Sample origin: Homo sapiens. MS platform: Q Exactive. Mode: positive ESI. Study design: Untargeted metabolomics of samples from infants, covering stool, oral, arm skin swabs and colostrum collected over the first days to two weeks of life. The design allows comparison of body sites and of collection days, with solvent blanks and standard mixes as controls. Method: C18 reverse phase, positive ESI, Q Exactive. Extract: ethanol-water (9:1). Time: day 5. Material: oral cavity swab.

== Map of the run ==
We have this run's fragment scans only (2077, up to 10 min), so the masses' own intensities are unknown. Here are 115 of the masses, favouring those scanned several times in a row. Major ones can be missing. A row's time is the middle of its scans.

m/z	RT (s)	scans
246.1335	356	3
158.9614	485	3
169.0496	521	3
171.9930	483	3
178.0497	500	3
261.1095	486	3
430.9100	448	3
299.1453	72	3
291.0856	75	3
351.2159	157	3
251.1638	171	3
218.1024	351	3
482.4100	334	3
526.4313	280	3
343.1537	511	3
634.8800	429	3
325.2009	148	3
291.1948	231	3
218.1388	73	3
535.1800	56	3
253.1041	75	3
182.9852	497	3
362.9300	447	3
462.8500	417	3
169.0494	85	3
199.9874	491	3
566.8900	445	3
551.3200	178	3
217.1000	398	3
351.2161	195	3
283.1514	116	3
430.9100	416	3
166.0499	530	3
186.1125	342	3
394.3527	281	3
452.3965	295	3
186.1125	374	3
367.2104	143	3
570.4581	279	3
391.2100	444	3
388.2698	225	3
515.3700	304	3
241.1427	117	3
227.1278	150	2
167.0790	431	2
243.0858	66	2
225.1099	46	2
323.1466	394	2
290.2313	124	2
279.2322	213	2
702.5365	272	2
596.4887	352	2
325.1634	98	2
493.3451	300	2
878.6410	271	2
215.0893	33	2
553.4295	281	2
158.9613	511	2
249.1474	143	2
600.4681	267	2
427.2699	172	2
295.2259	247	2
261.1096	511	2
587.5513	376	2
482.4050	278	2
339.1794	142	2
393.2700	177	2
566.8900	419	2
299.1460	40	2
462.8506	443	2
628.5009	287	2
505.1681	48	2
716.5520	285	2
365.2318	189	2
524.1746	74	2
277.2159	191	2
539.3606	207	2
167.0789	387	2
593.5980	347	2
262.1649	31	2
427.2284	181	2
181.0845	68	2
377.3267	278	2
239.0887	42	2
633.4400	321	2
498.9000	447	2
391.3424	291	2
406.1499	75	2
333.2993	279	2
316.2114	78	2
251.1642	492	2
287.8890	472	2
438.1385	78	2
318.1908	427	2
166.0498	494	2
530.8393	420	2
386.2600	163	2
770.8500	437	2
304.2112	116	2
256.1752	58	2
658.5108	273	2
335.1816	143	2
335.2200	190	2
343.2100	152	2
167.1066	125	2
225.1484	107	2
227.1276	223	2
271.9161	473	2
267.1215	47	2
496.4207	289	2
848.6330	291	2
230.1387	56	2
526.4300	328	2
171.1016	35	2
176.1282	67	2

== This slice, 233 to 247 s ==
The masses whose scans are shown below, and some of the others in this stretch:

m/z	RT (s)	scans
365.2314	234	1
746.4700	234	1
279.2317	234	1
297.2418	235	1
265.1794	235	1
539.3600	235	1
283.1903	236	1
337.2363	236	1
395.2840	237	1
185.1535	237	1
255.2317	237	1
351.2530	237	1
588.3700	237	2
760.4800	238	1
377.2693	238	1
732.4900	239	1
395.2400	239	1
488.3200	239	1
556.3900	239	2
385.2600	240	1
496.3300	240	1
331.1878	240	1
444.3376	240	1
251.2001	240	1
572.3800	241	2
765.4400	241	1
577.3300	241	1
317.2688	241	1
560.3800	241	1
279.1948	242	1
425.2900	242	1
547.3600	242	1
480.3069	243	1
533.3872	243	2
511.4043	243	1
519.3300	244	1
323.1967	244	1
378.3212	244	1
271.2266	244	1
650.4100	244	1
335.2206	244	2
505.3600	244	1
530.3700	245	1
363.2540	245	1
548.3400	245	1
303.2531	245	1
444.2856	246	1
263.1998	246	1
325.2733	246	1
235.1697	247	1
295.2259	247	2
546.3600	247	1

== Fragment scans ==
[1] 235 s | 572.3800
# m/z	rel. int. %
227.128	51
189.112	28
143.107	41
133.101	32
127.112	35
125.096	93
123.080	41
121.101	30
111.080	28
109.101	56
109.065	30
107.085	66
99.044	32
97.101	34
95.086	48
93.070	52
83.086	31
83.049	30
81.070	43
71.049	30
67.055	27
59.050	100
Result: Likely formula C30H50O9 ([M+NH4]+, ion C30H54NO9+). This scan alone may not settle the call.
Peak formulas, by exact mass:
227.128 C12H19O4+
189.112 C9H17O4+
143.107 C8H15O2+
127.112 C8H15O+
111.080 C7H11O+
109.101 C8H13+
109.065 C7H9O+
107.085 C8H11+
99.044 C5H7O2+
97.101 C7H13+
95.086 C7H11+
93.070 C7H9+
83.086 C6H11+
83.049 C5H7O+
81.070 C6H9+
71.049 C4H7O+
67.055 C5H7+
59.050 C3H7O+

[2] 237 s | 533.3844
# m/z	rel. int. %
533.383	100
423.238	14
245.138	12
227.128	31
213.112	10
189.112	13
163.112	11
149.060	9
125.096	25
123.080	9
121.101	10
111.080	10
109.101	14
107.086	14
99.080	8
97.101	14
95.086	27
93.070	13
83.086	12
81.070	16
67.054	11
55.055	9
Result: Ion formula probably C32H53O6+. Another ion of the same compound would help confirm this.
Peak formulas, by exact mass:
533.383 C32H53O6+ precursor
245.138 C12H21O5+
227.128 C12H19O4+
213.112 C11H17O4+
189.112 C9H17O4+
163.112 C11H15O+
149.060 C9H9O2+
111.080 C7H11O+
109.101 C8H13+
107.086 C8H11+
99.080 C6H11O+
97.101 C7H13+
95.086 C7H11+
93.070 C7H9+
83.086 C6H11+
81.070 C6H9+
67.054 C5H7+
55.055 C4H7+

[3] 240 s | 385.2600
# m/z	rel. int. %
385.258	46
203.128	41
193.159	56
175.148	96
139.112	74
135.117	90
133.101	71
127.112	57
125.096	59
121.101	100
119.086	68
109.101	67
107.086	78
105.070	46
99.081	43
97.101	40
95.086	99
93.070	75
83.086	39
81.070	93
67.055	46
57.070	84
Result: Ion formula probably C21H37O6+.
Peak formulas, by exact mass:
385.258 C21H37O6+ precursor
203.128 C10H19O4+ loss of C11H18O2
193.159 C13H21O+ loss of C8H16O5
175.148 C13H19+
139.112 C9H15O+
135.117 C10H15+
127.112 C8H15O+
119.086 C9H11+
109.101 C8H13+
107.086 C8H11+
105.070 C8H9+
99.081 C6H11O+
97.101 C7H13+
95.086 C7H11+
93.070 C7H9+
83.086 C6H11+
81.070 C6H9+
67.055 C5H7+
57.070 C4H9+

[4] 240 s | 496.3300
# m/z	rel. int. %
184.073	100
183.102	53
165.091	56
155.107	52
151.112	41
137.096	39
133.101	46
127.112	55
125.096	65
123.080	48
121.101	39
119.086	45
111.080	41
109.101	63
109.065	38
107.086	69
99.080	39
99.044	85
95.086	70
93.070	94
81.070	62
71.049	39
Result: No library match. Formula candidates: C24H50NO7S+ 0.15. Fragments with one fitting formula: 151.112 C10H15O+, 137.096 C9H13O+, 127.112 C8H15O+, 119.086 C9H11+, 109.101 C8H13+, 107.086 C8H11+, 99.044 C5H7O2+, 95.086 C7H11+, 93.070 C7H9+, 81.070 C6H9+, 71.049 C4H7O+.

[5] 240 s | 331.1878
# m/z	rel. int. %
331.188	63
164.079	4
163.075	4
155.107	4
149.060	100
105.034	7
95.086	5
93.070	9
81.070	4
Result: [M+Na]+ of C18H28O4; best candidate, uncertain: 2-(2-heptoxyethoxy)ethyl benzoate, CCCCCCCOCCOCCOC(=O)c1ccccc1.
Peak formulas, by exact mass:
331.188 C18H28NaO4+ precursor
163.075 C10H11O2+ loss of C8H17NaO2
149.060 C9H9O2+ loss of C9H19NaO2
105.034 C7H5O+
95.086 C7H11+
93.070 C7H9+
81.070 C6H9+
Chance of each structure for C18H28O4 [M+Na]+:
2-(2-heptoxyethoxy)ethyl benzoate, CCCCCCCOCCOCCOC(=O)c1ccccc1, p=0.63
not listed, p=0.37

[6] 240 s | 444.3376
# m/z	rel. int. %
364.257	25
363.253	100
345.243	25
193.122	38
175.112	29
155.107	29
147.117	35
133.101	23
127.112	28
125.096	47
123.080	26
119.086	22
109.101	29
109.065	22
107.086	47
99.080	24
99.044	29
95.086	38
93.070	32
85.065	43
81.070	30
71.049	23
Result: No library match. No confident formula. Fragments with one fitting formula: 155.107 C9H15O2+, 147.117 C11H15+, 127.112 C8H15O+, 119.086 C9H11+, 109.101 C8H13+, 107.086 C8H11+, 99.080 C6H11O+, 99.044 C5H7O2+, 95.086 C7H11+, 93.070 C7H9+, 85.065 C5H9O+, 81.070 C6H9+, 71.049 C4H7O+.

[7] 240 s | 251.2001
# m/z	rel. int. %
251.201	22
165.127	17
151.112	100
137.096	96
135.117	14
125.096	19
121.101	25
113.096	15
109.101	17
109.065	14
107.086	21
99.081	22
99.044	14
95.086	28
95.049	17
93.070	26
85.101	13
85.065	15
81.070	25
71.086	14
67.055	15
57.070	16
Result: Ion formula C16H27O2+; adduct and structure open. This scan alone may not settle the call.
Peak formulas, by exact mass:
251.201 C16H27O2+ precursor
165.127 C11H17O+ loss of C5H10O
151.112 C10H15O+ loss of C6H12O
137.096 C9H13O+ loss of C7H14O
135.117 C10H15+ loss of C6H12O2
113.096 C7H13O+ loss of C9H14O
109.101 C8H13+ loss of C8H14O2
109.065 C7H9O+ loss of C9H18O
107.086 C8H11+ loss of C8H16O2
99.081 C6H11O+ loss of C10H16O
99.044 C5H7O2+ loss of C11H20
95.086 C7H11+ loss of C9H16O2
95.049 C6H7O+ loss of C10H20O
93.070 C7H9+ loss of C9H18O2
85.101 C6H13+ loss of C10H14O2
85.065 C5H9O+ loss of C11H18O
81.070 C6H9+ loss of C10H18O2
71.086 C5H11+ loss of C11H16O2
67.055 C5H7+ loss of C11H20O2
57.070 C4H9+ loss of C12H18O2

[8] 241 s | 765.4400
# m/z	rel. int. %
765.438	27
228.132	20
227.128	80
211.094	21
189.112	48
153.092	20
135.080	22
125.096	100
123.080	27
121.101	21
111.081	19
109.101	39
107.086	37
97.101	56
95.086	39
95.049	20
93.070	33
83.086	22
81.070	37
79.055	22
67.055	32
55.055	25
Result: Likely formula C39H66O13 ([M+Na]+, ion C39H66NaO13+). This scan alone may not settle the call.
Peak formulas, by exact mass:
765.438 C39H66NaO13+ precursor
227.128 C12H19O4+
211.094 C9H16NaO4+
189.112 C9H17O4+
153.092 C9H13O2+
111.081 C7H11O+
109.101 C8H13+
107.086 C8H11+
97.101 C7H13+
95.086 C7H11+
95.049 C6H7O+
93.070 C7H9+
83.086 C6H11+
81.070 C6H9+
79.055 C6H7+
67.055 C5H7+
55.055 C4H7+

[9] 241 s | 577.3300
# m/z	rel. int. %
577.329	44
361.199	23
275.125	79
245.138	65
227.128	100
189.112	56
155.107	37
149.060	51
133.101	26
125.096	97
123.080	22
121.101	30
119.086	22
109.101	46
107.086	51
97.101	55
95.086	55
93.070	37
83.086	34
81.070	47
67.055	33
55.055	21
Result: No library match. Formula candidates: C31H49N2O6S+ 0.22. Fragments with one fitting formula: 119.086 C9H11+, 109.101 C8H13+, 107.086 C8H11+, 97.101 C7H13+, 95.086 C7H11+, 93.070 C7H9+, 83.086 C6H11+, 81.070 C6H9+, 67.055 C5H7+, 55.055 C4H7+.

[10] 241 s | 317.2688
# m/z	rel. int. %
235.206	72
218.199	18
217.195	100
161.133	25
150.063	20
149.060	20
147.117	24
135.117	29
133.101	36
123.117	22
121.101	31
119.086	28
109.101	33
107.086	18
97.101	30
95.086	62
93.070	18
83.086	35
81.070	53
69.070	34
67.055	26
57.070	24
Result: Likely formula C18H36O4 ([M+H]+, ion C18H37O4+).
Peak formulas, by exact mass:
235.206 C16H27O+
217.195 C16H25+
161.133 C12H17+
147.117 C11H15+
135.117 C10H15+
123.117 C9H15+
119.086 C9H11+
109.101 C8H13+
107.086 C8H11+
97.101 C7H13+
95.086 C7H11+
93.070 C7H9+
83.086 C6H11+
81.070 C6H9+
69.070 C5H9+
67.055 C5H7+
57.070 C4H9+

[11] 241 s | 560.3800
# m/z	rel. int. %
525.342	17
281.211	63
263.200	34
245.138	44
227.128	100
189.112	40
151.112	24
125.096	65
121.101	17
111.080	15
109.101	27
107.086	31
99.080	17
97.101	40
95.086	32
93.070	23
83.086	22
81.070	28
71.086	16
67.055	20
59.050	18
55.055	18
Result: Ion formula probably C29H54NO9+. This scan alone may not settle the call.
Peak formulas, by exact mass:
525.342 C29H49O8+ loss of H2O + NH3
281.211 C17H29O3+
263.200 C17H27O2+
245.138 C12H21O5+
227.128 C12H19O4+
189.112 C9H17O4+
151.112 C10H15O+
111.080 C7H11O+
109.101 C8H13+
107.086 C8H11+
99.080 C6H11O+
97.101 C7H13+
95.086 C7H11+
93.070 C7H9+
83.086 C6H11+
81.070 C6H9+
71.086 C5H11+
67.055 C5H7+
59.050 C3H7O+
55.055 C4H7+

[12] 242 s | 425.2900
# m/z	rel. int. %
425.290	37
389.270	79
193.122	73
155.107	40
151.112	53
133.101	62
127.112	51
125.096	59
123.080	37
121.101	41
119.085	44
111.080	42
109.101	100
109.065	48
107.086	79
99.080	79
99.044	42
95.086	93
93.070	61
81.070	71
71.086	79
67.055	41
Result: Ion formula C24H41O6+; adduct and structure open.
Peak formulas, by exact mass:
425.290 C24H41O6+ precursor
389.270 C24H37O4+ loss of 2 H2O
193.122 C12H17O2+
155.107 C9H15O2+
151.112 C10H15O+
127.112 C8H15O+
119.085 C9H11+
111.080 C7H11O+
109.101 C8H13+
109.065 C7H9O+
107.086 C8H11+
99.080 C6H11O+
99.044 C5H7O2+
95.086 C7H11+
93.070 C7H9+
81.070 C6H9+
71.086 C5H11+
67.055 C5H7+

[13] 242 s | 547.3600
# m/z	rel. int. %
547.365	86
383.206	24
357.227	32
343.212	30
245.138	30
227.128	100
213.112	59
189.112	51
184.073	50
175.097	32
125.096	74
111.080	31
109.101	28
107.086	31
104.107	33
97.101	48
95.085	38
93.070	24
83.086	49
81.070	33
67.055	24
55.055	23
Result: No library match. Formula candidates: C27H51N2O9+ 0.27. Fragments with one fitting formula: 109.101 C8H13+, 107.086 C8H11+, 104.107 C5H14NO+, 97.101 C7H13+, 95.085 C7H11+, 93.070 C7H9+, 83.086 C6H11+, 81.070 C6H9+, 67.055 C5H7+, 55.055 C4H7+. Often a marker: 104.107 (choline); isomers are possible.

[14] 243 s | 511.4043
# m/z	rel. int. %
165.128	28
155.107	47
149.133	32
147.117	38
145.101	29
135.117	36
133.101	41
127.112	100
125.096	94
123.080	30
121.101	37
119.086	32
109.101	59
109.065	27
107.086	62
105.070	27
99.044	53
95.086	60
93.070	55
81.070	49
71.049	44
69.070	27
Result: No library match. No confident formula. Fragments with one fitting formula: 165.128 C11H17O+, 155.107 C9H15O2+, 149.133 C11H17+, 147.117 C11H15+, 145.101 C11H13+, 135.117 C10H15+, 127.112 C8H15O+, 119.086 C9H11+, 109.101 C8H13+, 109.065 C7H9O+, 107.086 C8H11+, 105.070 C8H9+, 99.044 C5H7O2+, 95.086 C7H11+, 93.070 C7H9+, 81.070 C6H9+, 71.049 C4H7O+, 69.070 C5H9+.

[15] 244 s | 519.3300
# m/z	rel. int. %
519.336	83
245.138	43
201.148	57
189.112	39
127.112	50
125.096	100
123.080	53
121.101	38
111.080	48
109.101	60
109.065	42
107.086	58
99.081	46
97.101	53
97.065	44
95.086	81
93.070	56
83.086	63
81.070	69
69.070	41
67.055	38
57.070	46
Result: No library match. Formula candidates: C30H47O7+ 0.46. Fragments with one fitting formula: 127.112 C8H15O+, 111.080 C7H11O+, 109.101 C8H13+, 109.065 C7H9O+, 107.086 C8H11+, 99.081 C6H11O+, 97.101 C7H13+, 97.065 C6H9O+, 95.086 C7H11+, 93.070 C7H9+, 83.086 C6H11+, 81.070 C6H9+, 69.070 C5H9+, 67.055 C5H7+, 57.070 C4H9+.

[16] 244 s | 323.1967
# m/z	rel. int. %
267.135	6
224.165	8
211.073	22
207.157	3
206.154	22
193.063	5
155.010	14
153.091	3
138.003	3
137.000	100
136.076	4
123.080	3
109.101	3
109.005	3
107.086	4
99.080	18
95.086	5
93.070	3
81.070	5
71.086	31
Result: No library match. No confident formula. Fragments with one fitting formula: 99.080 C6H11O+, 81.070 C6H9+, 71.086 C5H11+.

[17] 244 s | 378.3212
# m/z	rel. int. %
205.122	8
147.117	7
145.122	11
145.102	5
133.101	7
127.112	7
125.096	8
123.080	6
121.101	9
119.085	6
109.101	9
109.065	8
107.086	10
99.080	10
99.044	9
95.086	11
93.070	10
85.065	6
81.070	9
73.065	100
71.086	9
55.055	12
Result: Ion formula probably C20H44NO5+.
Peak formulas, by exact mass:
147.117 C11H15+
145.122 C8H17O2+
145.102 C11H13+
127.112 C8H15O+
119.085 C9H11+
109.101 C8H13+
109.065 C7H9O+
107.086 C8H11+
99.080 C6H11O+
99.044 C5H7O2+
95.086 C7H11+
93.070 C7H9+
85.065 C5H9O+
81.070 C6H9+
73.065 C4H9O+
71.086 C5H11+
55.055 C4H7+

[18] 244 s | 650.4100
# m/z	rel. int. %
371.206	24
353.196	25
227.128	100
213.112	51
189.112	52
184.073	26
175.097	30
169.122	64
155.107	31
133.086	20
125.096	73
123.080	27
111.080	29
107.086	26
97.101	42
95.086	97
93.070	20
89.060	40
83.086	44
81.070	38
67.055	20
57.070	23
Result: Ion formula probably C32H60NO12+.
Peak formulas, by exact mass:
371.206 C19H31O7+
353.196 C19H29O6+
227.128 C12H19O4+
213.112 C11H17O4+
189.112 C9H17O4+
175.097 C8H15O4+
169.122 C10H17O2+
155.107 C9H15O2+
111.080 C7H11O+
107.086 C8H11+
97.101 C7H13+
95.086 C7H11+
93.070 C7H9+
89.060 C4H9O2+
83.086 C6H11+
81.070 C6H9+
67.055 C5H7+
57.070 C4H9+
Chance of each structure for C32H56O12 [M+NH4]+:
COC1CC(C)OC(OC2C(C)CC(C)(O)C(=O)C(C)C(OC(C)=O)C(C)C(C(C)C(C)O)OC(=O)C(C)C(O)C2C)C1O, p=0.14
2,3-bis(acetylperoxy)propyl 3,8-diacetyloxyhenicosanoate, CCCCCCCCCCCCCC(CCCCC(CC(=O)OCC(COOC(C)=O)OOC(C)=O)OC(C)=O)OC(C)=O, p=0.07
not listed, p=0.79

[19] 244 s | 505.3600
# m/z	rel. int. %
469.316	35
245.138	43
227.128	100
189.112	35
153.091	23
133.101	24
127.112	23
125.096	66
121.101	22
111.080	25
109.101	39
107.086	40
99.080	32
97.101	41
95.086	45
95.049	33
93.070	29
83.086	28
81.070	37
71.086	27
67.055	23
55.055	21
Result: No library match. No confident formula. Fragments with one fitting formula: 111.080 C7H11O+, 109.101 C8H13+, 107.086 C8H11+, 99.080 C6H11O+, 97.101 C7H13+, 95.086 C7H11+, 95.049 C6H7O+, 93.070 C7H9+, 83.086 C6H11+, 81.070 C6H9+, 71.086 C5H11+, 67.055 C5H7+, 55.055 C4H7+.

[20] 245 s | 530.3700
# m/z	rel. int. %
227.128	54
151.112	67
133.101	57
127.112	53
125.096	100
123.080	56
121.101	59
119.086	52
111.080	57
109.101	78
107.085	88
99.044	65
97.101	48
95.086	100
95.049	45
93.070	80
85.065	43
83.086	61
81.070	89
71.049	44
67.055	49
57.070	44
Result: Likely formula C28H48O8 ([M+NH4]+, ion C28H52NO8+).
Peak formulas, by exact mass:
227.128 C12H19O4+
151.112 C10H15O+
127.112 C8H15O+
119.086 C9H11+
111.080 C7H11O+
109.101 C8H13+
107.085 C8H11+
99.044 C5H7O2+
97.101 C7H13+
95.086 C7H11+
95.049 C6H7O+
93.070 C7H9+
85.065 C5H9O+
83.086 C6H11+
81.070 C6H9+
71.049 C4H7O+
67.055 C5H7+
57.070 C4H9+

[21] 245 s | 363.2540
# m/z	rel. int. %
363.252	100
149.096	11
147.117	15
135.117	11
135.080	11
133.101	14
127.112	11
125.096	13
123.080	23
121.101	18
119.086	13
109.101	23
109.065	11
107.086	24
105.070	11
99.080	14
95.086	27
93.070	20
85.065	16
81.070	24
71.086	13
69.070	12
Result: Ion formula C22H35O4+; adduct and structure open. Class: Prenol lipids.
Peak formulas, by exact mass:
363.252 C22H35O4+ precursor
147.117 C11H15+
135.117 C10H15+
127.112 C8H15O+
119.086 C9H11+
109.101 C8H13+
109.065 C7H9O+
107.086 C8H11+
105.070 C8H9+
99.080 C6H11O+
95.086 C7H11+
93.070 C7H9+
85.065 C5H9O+
81.070 C6H9+
71.086 C5H11+
69.070 C5H9+

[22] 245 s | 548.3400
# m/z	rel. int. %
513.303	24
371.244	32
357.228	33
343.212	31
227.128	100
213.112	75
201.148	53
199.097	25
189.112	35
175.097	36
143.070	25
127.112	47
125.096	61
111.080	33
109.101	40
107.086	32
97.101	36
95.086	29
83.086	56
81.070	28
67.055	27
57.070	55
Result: [M+NH4]+ of C27H46O10; a weak lead is CCCCCCCC(=O)OCC(COC(=O)CCC(=O)OC(C)CC(=O)O)OC(=O)CCCCCCC or something close to it.
Peak formulas, by exact mass:
513.303 C27H45O9+ loss of H2O + NH3
371.244 C20H35O6+ loss of C7H15NO4
357.228 C19H33O6+ loss of C8H17NO4
343.212 C18H31O6+
227.128 C12H19O4+
213.112 C11H17O4+
201.148 C11H21O3+
199.097 C10H15O4+
189.112 C9H17O4+
175.097 C8H15O4+
143.070 C7H11O3+
127.112 C8H15O+
111.080 C7H11O+
109.101 C8H13+
107.086 C8H11+
97.101 C7H13+
95.086 C7H11+
83.086 C6H11+
81.070 C6H9+
67.055 C5H7+
57.070 C4H9+

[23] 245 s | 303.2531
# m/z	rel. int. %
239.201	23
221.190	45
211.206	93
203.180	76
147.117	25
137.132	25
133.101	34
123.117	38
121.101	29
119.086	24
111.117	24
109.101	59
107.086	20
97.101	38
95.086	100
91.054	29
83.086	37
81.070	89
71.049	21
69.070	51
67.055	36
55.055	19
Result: Likely formula C17H34O4 ([M+H]+, ion C17H35O4+). Class: Fatty Acyls.
Peak formulas, by exact mass:
239.201 C15H27O2+
221.190 C15H25O+
211.206 C14H27O+ loss of C3H8O3
203.180 C15H23+
147.117 C11H15+
137.132 C10H17+
123.117 C9H15+
119.086 C9H11+
111.117 C8H15+ loss of C9H20O4
109.101 C8H13+
107.086 C8H11+
97.101 C7H13+
95.086 C7H11+
91.054 C7H7+
83.086 C6H11+
81.070 C6H9+
71.049 C4H7O+
69.070 C5H9+
67.055 C5H7+
55.055 C4H7+

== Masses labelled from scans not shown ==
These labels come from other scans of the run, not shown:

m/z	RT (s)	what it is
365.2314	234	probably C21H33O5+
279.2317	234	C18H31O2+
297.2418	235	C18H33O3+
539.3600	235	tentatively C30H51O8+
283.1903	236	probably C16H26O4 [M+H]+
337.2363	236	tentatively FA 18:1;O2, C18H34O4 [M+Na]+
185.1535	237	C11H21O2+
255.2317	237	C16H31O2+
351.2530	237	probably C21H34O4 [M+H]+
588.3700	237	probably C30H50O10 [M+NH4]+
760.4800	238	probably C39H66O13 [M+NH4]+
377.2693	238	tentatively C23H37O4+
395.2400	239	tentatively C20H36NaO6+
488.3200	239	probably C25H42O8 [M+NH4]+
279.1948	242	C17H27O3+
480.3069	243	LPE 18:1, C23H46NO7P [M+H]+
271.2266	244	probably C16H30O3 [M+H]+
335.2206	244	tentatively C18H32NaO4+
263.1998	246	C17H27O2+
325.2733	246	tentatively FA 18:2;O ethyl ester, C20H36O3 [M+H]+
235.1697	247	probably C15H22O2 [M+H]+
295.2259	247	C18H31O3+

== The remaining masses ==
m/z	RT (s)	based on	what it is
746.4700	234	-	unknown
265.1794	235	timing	probably [M+H-H2O]+ of the molecule that gives 283.1903 (C16H26O4)
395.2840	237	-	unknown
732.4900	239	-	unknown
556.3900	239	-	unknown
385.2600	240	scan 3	tentatively C21H37O6+
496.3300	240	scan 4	unknown
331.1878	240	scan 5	tentatively 2-(2-heptoxyethoxy)ethyl benzoate, C18H28O4 [M+Na]+, usually a lab contaminant
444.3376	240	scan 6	unknown
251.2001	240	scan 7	probably C16H27O2+
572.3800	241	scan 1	probably C30H50O9 [M+NH4]+
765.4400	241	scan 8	probably C39H66O13 [M+Na]+
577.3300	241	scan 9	unknown
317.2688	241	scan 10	probably C18H36O4 [M+H]+
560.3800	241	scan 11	tentatively C29H54NO9+
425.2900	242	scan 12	C24H41O6+
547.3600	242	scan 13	unknown
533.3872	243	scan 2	tentatively C32H53O6+
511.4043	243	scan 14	unknown
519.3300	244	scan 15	unknown
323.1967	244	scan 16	unknown
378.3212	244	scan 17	tentatively C20H44NO5+
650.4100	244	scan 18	tentatively C32H60NO12+
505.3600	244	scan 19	unknown
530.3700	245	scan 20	probably C28H48O8 [M+NH4]+
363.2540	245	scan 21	C22H35O4+
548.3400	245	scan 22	tentatively CCCCCCCC(=O)OCC(COC(=O)CCC(=O)OC(C)CC(=O)O)OC(=O)CCCCCCC or an isomer, C27H46O10 [M+NH4]+
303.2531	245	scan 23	probably C17H34O4 [M+H]+
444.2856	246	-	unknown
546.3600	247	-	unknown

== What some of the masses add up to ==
- At 236 s, 2 masses probably come from one molecule, C16H26O4: 283.1903 [M+H]+ and 265.1794 [M+H-H2O]+.